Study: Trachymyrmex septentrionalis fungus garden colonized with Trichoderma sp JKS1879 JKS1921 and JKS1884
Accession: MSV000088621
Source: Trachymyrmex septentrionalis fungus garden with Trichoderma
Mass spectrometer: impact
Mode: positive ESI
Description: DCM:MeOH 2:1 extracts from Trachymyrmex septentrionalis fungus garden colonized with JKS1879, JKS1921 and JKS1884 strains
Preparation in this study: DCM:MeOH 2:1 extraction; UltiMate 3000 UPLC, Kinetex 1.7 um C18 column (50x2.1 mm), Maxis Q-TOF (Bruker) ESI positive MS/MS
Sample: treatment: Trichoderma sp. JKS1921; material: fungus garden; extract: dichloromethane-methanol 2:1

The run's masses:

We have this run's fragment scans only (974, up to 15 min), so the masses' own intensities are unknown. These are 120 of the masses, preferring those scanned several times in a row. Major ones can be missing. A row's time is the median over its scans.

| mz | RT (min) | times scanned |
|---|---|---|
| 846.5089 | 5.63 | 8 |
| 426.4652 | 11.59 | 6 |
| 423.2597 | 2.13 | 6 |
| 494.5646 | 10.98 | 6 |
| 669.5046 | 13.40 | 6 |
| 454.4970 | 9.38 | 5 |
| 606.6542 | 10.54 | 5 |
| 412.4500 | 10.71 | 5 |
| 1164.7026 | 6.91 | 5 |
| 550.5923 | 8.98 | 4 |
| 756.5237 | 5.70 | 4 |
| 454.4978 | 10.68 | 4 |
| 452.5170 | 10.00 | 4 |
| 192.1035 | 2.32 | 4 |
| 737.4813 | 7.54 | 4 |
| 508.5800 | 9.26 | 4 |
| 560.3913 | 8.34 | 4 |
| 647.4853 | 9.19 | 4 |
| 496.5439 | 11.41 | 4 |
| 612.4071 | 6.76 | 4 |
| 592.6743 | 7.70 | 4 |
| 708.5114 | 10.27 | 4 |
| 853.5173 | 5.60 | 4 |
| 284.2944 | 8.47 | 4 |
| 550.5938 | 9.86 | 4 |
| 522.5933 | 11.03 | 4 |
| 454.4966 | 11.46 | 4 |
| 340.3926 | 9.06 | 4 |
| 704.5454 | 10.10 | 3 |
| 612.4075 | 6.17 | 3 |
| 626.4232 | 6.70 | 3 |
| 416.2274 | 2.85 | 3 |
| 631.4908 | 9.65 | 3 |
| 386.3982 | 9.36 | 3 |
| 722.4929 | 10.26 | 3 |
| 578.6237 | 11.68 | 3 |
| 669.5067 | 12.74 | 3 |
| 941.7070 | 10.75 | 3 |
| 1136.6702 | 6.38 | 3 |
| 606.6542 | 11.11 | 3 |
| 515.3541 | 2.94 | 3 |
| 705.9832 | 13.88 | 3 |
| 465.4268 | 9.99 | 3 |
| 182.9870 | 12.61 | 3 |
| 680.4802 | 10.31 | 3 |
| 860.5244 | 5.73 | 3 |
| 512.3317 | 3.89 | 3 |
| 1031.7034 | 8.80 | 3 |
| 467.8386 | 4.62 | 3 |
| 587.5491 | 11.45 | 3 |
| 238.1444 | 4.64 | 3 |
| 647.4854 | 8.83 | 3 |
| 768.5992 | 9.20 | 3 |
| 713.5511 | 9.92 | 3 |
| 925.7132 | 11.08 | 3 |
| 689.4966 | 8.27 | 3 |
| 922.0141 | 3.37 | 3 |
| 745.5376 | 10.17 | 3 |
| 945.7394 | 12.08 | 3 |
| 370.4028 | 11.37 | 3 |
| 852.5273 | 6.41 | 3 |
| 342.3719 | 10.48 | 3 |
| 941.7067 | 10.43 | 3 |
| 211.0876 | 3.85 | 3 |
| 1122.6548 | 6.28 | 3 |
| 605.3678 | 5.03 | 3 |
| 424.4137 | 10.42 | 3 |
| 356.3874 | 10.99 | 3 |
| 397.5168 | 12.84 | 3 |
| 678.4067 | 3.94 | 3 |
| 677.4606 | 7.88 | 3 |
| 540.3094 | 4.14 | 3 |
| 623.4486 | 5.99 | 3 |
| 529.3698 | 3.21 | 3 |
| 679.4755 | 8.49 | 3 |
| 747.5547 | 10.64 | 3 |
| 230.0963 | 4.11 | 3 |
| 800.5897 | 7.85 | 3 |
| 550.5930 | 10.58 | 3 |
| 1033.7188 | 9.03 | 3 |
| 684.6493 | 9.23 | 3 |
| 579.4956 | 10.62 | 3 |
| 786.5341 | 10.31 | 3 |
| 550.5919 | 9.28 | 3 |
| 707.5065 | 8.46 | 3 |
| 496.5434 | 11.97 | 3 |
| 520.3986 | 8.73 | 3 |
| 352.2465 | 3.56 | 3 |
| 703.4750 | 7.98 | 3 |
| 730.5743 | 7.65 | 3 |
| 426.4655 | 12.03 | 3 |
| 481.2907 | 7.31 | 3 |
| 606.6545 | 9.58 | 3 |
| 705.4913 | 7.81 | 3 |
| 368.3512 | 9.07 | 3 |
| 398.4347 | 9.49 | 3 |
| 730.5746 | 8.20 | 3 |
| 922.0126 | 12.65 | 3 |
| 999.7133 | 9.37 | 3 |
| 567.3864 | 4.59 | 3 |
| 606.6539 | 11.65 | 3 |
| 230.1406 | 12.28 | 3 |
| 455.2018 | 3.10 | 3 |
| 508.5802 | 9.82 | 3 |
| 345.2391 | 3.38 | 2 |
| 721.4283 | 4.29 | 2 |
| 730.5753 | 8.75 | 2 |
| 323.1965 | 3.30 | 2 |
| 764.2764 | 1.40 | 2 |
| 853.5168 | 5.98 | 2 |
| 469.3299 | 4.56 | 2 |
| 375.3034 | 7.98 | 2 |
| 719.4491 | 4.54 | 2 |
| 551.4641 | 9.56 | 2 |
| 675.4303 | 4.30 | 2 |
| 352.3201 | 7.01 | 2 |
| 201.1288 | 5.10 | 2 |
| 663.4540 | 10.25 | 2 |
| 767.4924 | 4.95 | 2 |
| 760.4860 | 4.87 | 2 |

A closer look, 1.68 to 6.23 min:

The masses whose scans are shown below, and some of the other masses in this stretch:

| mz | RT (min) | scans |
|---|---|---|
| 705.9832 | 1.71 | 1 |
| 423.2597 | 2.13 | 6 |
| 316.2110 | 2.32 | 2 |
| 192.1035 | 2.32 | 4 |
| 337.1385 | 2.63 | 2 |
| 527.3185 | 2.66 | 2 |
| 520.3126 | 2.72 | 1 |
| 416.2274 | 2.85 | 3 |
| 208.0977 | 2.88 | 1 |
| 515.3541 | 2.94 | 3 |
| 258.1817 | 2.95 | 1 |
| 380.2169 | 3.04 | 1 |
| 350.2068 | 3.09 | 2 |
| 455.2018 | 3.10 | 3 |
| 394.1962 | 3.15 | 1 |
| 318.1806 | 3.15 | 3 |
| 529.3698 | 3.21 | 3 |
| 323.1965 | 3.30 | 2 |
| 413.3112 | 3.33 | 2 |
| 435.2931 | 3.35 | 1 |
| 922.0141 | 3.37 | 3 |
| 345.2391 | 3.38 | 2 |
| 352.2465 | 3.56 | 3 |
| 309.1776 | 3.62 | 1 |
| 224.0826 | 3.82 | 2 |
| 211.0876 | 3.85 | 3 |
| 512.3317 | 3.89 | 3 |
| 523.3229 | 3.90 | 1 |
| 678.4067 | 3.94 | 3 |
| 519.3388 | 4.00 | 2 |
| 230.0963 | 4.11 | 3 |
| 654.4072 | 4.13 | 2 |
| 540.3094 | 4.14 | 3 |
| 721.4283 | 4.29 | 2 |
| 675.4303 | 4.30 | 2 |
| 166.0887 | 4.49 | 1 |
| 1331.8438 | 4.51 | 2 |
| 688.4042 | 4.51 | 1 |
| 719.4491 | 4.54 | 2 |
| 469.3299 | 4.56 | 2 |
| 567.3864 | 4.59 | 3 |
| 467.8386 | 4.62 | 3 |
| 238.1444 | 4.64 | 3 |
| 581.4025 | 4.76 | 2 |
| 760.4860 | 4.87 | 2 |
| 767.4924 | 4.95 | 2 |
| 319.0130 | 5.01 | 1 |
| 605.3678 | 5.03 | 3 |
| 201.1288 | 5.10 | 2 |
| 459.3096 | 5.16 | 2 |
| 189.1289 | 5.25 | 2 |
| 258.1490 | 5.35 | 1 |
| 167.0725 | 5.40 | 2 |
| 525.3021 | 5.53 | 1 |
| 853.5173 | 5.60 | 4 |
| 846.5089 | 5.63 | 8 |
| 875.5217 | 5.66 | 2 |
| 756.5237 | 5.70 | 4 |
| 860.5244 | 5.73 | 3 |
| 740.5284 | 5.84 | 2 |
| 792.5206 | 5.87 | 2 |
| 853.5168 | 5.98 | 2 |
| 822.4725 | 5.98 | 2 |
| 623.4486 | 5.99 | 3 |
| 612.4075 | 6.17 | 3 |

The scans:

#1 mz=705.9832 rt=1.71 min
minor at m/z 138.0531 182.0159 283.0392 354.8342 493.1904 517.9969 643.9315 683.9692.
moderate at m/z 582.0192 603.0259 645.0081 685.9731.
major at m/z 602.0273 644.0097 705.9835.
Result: Best formula C19H22FNO20S2 as [M+K]+; not identified further.
Peak formulas, by exact mass: 603.0259 C17H21FKO20+ | 643.9315 C16H15KNO20S2+ (C3H7F lost) | 644.0097 C19H22FKO19S+• | 645.0081 C18H21FKNO19S+• | 685.9731 C19H21KNO20S2+ (HF lost) | 705.9835 C19H22FKNO20S2+ (precursor)

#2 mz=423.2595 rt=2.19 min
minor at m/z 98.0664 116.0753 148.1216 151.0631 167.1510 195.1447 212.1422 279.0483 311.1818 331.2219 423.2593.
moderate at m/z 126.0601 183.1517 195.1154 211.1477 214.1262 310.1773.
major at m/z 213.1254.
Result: Likely formula C21H34N4O5 ([M+H]+, ion C21H35N4O5+). (p = 0.98).
Peak formulas, by exact mass: 195.1154 C10H15N2O2+ | 211.1477 C16H19+ | 213.1254 C10H17N2O3+ | 310.1773 C15H24N3O4+ | 423.2593 C21H35N4O5+ (precursor)
Ranked candidates for C21H34N4O5 [M+H]+: CC(C)CC(N)C(=O)N1CCCC1C(=O)N1CCCC1C(=O)N1CCCC1C(=O)O (in silico) 0.10 | CCC(C)C(N)C(=O)N1CCCC1C(=O)N1CCCC1C(=O)N1CCCC1C(=O)O (in silico) 0.09 | other 0.81

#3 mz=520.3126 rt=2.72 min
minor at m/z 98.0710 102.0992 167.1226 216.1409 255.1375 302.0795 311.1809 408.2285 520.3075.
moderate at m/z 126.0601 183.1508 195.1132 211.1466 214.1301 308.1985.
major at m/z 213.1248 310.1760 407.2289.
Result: Likely formula C26H41N5O6 ([M+H]+, ion C26H42N5O6+). (p = 0.95). Likely class: Polypeptides.
Peak formulas, by exact mass: 98.0710 C4H8N3+ | 183.1508 C10H19N2O+ | 195.1132 C10H15N2O2+ | 211.1466 C11H19N2O2+ | 213.1248 C10H17N2O3+ | 216.1409 C14H18NO+ | 308.1985 C16H26N3O3+ | 407.2289 C20H31N4O5+
Ranked candidates for C26H41N5O6 [M+H]+: CCC(C)C(N)C(=O)N1CCCC1C(=O)N1CCCC1C(=O)N1CCCC1C(=O)N1CCCC1C(=O)O (in silico) 0.12 | CC(C)CC(N)C(=O)N1CCCC1C(=O)N1CCCC1C(=O)N1CCCC1C(=O)N1CCCC1C(=O)O (in silico) 0.08 | other 0.80

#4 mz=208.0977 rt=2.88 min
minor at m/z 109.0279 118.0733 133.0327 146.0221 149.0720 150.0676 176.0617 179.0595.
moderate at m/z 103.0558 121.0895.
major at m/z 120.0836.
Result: Ion formula probably C11H14NO3+. A better scan would help confirm this. Much of the strong signal is not assigned to this ion.

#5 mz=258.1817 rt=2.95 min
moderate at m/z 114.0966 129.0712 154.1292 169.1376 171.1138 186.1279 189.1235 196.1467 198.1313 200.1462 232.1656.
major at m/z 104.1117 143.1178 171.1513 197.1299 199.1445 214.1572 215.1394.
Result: Ranked ion formulas (unconfirmed): C12H24N3O3+ 0.12. By mass alone: 171.1513 C9H19N2O+.

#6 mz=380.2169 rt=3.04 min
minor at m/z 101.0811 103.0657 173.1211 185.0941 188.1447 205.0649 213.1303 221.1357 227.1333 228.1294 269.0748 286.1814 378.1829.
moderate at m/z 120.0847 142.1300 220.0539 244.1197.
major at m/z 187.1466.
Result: Likely formula C19H29N3O5 ([M+H]+, ion C19H30N3O5+). A better scan would help confirm this. (p = 0.86).
Peak formulas, by exact mass: 185.0941 C8H13N2O3+ | 187.1466 C9H19N2O2+ | 188.1447 C13H18N+ | 205.0649 C15H9O+ | 244.1197 C11H18NO5+ | 286.1814 C18H24NO2+ (CH6N2O3 lost)
Ranked candidates for C19H29N3O5 [M+H]+: Thr-Leu-Phe, CC(C)CC(NC(=O)C(N)C(C)O)C(=O)NC(Cc1ccccc1)C(=O)O 0.09 | Thr-Ile-Phe, CCC(C)C(NC(=O)C(N)C(C)O)C(=O)NC(Cc1ccccc1)C(=O)O 0.09 | other 0.82

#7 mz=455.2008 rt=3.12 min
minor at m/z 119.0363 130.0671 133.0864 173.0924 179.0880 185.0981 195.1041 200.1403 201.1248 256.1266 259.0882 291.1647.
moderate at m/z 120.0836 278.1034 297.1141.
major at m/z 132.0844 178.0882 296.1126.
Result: Ranked ion formulas (unconfirmed): C25H31N2O4S+ 0.08. By mass alone: 130.0671 C9H8N+.

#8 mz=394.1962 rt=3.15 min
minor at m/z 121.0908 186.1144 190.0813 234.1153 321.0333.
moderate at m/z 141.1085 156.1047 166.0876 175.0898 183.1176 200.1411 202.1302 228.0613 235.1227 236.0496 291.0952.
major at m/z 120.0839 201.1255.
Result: Likely formula C19H27N3O6 ([M+H]+, ion C19H28N3O6+). (p = 0.92).
Peak formulas, by exact mass: 166.0876 C9H12NO2+ | 183.1176 C14H15+ | 186.1144 C9H16NO3+ | 200.1411 C9H18N3O2+ | 201.1255 C9H17N2O3+ | 228.0613 C8H10N3O5+ | 234.1153 C13H16NO3+ | 235.1227 C16H15N2+

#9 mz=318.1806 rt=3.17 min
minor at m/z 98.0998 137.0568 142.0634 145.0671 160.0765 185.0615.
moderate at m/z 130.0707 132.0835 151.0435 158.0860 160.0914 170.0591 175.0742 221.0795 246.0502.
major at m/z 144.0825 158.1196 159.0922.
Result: Ion formula probably C17H24N3O3+. (p = 0.61). Likely class: Carboxylic acids and derivatives.
Peak formulas, by exact mass: 144.0825 C10H10N+ | 158.1196 C8H16NO2+ | 159.0922 C10H11N2+ | 160.0765 C10H10NO+ | 175.0742 C9H9N3O+• | 185.0615 C12H9O2+ | 221.0795 C10H11N3O3+•
Ranked candidates for C17H23N3O3 [M+H]+: tryptophylisoleucine, CCC(C)C(NC(=O)C(N)Cc1c[nH]c2ccccc12)C(=O)O 0.20 | CC(C)CC(NC(=O)C(N)Cc1c[nH]c2ccccc12)C(=O)O 0.18 | other 0.62

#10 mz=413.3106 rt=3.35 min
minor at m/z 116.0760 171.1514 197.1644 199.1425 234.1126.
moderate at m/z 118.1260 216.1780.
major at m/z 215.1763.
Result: Likely formula C21H40N4O4 ([M+H]+, ion C21H41N4O4+). (p = 0.99).
Peak formulas, by exact mass: 171.1514 C9H19N2O+ | 197.1644 C11H21N2O+ | 215.1763 C11H23N2O2+

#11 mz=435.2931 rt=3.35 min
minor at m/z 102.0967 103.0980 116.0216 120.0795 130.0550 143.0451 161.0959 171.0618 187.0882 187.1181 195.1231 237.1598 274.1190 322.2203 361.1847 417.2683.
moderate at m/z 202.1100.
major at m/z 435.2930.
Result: Elutes with scan 10, and the two masses fit one molecule, C21H40N4O4, as [M+H]+ there and [M+Na]+ here. So this ion is probably C21H40N4NaO4+.
Peak formulas, by exact mass: 116.0216 C4H3N3Na+ | 120.0795 C6H11NNa+ | 143.0451 C5H7N2O3+ | 187.0882 C11H11N2O+ | 187.1181 C5H16N4NaO2+ | 195.1231 C7H16N4NaO+ | 202.1100 C9H16NO4+ | 435.2930 C21H40N4NaO4+ (precursor)

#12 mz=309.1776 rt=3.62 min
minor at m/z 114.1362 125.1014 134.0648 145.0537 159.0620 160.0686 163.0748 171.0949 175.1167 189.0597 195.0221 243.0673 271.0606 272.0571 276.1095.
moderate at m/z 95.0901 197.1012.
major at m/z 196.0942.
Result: Ion formula probably C14H26N2NaO4+. (p = 0.58).
Peak formulas, by exact mass: 163.0748 C8H12NaO2+ | 196.0942 C8H15NNaO3+

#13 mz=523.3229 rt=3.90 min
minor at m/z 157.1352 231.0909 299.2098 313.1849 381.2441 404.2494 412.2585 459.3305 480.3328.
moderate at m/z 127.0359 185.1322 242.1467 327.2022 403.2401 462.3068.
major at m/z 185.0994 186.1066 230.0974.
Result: By mass alone: 157.1352 C8H17N2O+.

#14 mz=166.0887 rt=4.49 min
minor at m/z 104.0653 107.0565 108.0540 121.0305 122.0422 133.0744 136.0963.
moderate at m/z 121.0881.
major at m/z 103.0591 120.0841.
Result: Ranked ion formulas (unconfirmed): C6H16NO2S+ 0.49. Precursor loses CH2O2 to 120.0841.

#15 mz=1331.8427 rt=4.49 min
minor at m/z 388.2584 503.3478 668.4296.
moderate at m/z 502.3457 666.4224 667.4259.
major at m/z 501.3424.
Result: Ion formula probably C74H111N10O12+. Another ion of the same compound would help confirm this. (p = 0.73)

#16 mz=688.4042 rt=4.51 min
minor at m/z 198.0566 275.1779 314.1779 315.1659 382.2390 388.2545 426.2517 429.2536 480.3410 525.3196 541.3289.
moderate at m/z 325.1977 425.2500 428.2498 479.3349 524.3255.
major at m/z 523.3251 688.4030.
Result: Likely formula C37H55N5O6 ([M+Na]+, ion C37H55N5NaO6+). Another ion of the same compound would help confirm this. (p = 0.73).
Peak formulas, by exact mass: 198.0566 C12H8NO2+ | 314.1779 C19H24NO3+ | 325.1977 C25H25+ | 688.4030 C37H55N5NaO6+ (precursor)

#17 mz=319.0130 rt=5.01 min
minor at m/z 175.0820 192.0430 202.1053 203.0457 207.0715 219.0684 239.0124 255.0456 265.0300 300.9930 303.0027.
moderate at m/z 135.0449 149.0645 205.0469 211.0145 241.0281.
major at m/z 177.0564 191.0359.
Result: Likely formula C13H12Cl2O5 ([M+H]+, ion C13H13Cl2O5+). (p = 0.84).
Peak formulas, by exact mass: 135.0449 C8H7O2+ | 177.0564 C10H9O3+ | 191.0359 C10H7O4+ | 239.0124 C11H8ClO4+ (C2H5ClO lost) | 241.0281 C11H10ClO4+ (C2H3ClO lost)
Ranked candidates for C13H12Cl2O5 [M+H]+: Dichlorodiaportin, COc1cc(O)c2c(=O)oc(CC(O)C(Cl)Cl)cc2c1 0.39 | COc1cc(O)cc2cc(CC(O)C(Cl)Cl)oc(=O)c12 (in silico) 0.03 | other 0.58

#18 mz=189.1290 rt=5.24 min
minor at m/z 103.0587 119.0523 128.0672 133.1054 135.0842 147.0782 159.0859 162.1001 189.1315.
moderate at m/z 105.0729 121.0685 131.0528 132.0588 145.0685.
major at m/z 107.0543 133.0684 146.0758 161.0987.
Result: Precursor loses C2H4 to 161.0987, C4H8 to 133.0684, C5H8 to 121.0685.

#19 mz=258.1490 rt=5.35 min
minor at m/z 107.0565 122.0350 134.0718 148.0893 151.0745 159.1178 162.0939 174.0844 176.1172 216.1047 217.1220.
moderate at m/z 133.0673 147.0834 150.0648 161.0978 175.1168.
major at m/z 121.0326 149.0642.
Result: Ion formula probably C16H20NO2+. Another ion of the same compound would help confirm this. Much of the strong signal is not assigned to this ion.

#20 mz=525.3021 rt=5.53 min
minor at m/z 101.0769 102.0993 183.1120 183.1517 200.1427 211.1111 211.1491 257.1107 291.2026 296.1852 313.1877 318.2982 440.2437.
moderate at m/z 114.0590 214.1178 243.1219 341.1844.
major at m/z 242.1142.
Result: Ion formula probably C24H41N6O7+. (p = 0.61).
Peak formulas, by exact mass: 211.1491 C16H19+ | 214.1178 C7H14N6O2+• | 242.1142 C10H16N3O4+ | 291.2026 C12H27N4O4+ | 313.1877 C14H25N4O4+ | 341.1844 C15H25N4O5+ | 440.2437 C21H34N3O7+ (C3H7N3 lost)

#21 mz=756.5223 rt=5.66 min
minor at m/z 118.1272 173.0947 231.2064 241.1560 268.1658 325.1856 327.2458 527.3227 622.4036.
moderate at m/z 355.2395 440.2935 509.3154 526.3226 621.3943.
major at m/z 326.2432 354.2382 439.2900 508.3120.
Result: Likely formula C37H69N7O9 ([M+H]+, ion C37H70N7O9+). (p = 0.87).
Peak formulas, by exact mass: 241.1560 C12H21N2O3+

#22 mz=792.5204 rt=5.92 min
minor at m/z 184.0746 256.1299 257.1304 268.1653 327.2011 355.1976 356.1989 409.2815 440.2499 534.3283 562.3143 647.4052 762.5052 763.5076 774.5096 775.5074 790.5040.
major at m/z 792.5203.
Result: Ion formula probably C38H71N7NaO9+. Another ion of the same compound would help confirm this. (p = 0.72).
Peak formulas, by exact mass: 184.0746 C10H11NNaO+ | 562.3143 C27H45N3NaO8+ | 774.5096 C38H69N7NaO8+ (H2O lost) | 792.5203 C38H71N7NaO9+ (precursor)

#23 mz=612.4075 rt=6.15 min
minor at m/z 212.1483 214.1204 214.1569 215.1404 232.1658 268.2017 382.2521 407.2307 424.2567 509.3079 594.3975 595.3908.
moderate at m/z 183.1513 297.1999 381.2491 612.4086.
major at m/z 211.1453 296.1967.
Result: Ion formula C29H54N7O7+; adduct and structure open. (p = 0.90).
Peak formulas, by exact mass: 183.1513 C10H19N2O+ | 211.1453 C11H19N2O2+ | 214.1569 C10H20N3O2+ | 215.1404 C10H19N2O3+ | 509.3079 C24H41N6O6+ | 612.4086 C29H54N7O7+ (precursor)

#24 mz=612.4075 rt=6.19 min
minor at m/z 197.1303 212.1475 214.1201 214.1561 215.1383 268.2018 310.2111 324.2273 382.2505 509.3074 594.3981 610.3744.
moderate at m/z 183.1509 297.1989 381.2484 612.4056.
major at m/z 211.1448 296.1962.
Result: Ion formula C29H54N7O7+; adduct and structure open. (p = 0.90).
Peak formulas, by exact mass: 183.1509 C10H19N2O+ | 197.1303 C10H17N2O2+ | 211.1448 C11H19N2O2+ | 214.1561 C10H20N3O2+ | 381.2484 C14H33N6O6+ | 509.3074 C24H41N6O6+ | 612.4056 C29H54N7O7+ (precursor)

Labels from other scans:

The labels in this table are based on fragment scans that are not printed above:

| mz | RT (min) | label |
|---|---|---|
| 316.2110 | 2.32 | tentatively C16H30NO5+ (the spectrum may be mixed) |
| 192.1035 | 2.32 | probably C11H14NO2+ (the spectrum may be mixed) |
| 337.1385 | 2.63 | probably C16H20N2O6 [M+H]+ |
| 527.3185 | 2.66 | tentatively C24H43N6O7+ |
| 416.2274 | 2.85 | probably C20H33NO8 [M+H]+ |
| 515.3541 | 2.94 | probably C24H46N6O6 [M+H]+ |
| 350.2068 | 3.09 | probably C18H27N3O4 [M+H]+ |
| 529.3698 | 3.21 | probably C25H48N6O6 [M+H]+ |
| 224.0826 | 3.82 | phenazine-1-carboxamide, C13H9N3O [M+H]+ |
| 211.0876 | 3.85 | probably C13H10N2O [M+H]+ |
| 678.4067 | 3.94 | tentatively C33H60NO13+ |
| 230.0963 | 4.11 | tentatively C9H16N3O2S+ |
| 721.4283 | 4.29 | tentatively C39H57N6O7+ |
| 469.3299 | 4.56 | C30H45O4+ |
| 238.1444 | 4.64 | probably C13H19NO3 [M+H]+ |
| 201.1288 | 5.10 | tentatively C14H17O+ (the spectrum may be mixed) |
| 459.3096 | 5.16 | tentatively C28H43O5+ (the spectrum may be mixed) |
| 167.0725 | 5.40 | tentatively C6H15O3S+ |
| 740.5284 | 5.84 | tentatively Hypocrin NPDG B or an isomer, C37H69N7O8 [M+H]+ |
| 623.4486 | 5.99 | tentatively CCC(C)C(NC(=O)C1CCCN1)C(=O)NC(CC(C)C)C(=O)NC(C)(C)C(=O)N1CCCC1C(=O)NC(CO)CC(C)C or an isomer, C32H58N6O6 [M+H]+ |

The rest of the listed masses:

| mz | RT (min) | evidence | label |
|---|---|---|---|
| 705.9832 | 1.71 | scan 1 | probably C19H22FNO20S2 [M+K]+ |
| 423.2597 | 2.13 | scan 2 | probably C21H34N4O5 [M+H]+ |
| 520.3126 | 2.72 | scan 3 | probably C26H41N5O6 [M+H]+ |
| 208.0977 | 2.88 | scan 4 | tentatively C11H14NO3+ (the spectrum may be mixed) |
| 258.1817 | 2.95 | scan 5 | not assigned |
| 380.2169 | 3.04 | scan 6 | probably C19H29N3O5 [M+H]+ |
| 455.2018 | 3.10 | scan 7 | not assigned |
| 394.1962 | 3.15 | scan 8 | probably C19H27N3O6 [M+H]+ |
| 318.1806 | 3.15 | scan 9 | tentatively C17H24N3O3+ |
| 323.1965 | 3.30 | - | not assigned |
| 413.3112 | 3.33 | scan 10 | probably C21H40N4O4 [M+H]+ |
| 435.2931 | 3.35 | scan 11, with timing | probably [M+Na]+ of the molecule that gives 413.3112 (C21H40N4O4) |
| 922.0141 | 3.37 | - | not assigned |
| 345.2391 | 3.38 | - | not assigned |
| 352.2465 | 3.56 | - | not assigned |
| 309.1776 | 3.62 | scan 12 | tentatively C14H26N2NaO4+ |
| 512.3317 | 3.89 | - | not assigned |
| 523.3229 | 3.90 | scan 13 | not assigned |
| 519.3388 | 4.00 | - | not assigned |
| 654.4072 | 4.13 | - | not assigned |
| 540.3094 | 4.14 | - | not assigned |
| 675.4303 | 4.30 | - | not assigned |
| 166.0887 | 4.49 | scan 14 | not assigned |
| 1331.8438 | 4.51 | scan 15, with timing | probably [2M+H]+ of the molecule that gives 688.4042 (C37H55N5O6) |
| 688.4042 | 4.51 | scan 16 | probably C37H55N5O6 [M+Na]+ |
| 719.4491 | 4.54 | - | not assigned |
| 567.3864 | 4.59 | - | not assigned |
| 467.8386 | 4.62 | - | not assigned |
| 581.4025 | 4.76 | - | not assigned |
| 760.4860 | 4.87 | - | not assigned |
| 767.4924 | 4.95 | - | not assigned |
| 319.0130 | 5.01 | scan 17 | probably C13H12Cl2O5 [M+H]+ |
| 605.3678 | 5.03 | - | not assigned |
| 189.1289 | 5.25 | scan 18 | not assigned |
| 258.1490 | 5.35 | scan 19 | tentatively C16H20NO2+ (the spectrum may be mixed) |
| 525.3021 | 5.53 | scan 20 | tentatively C24H41N6O7+ |
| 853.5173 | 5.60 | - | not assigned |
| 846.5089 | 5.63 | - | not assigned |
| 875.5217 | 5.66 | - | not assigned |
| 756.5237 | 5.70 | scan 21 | probably C37H69N7O9 [M+H]+ |
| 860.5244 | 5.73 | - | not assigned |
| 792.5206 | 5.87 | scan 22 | tentatively C38H71N7NaO9+ |
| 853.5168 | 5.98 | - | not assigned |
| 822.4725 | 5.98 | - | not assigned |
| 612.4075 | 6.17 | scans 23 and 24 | C29H54N7O7+ |

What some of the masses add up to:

- At 3.33 min, 2 masses probably come from one molecule, C21H40N4O4: 413.3112 [M+H]+ and 435.2931 [M+Na]+.
- At 4.51 min, 2 masses probably come from one molecule, C37H55N5O6: 688.4042 [M+Na]+ and 1331.8438 [2M+H]+.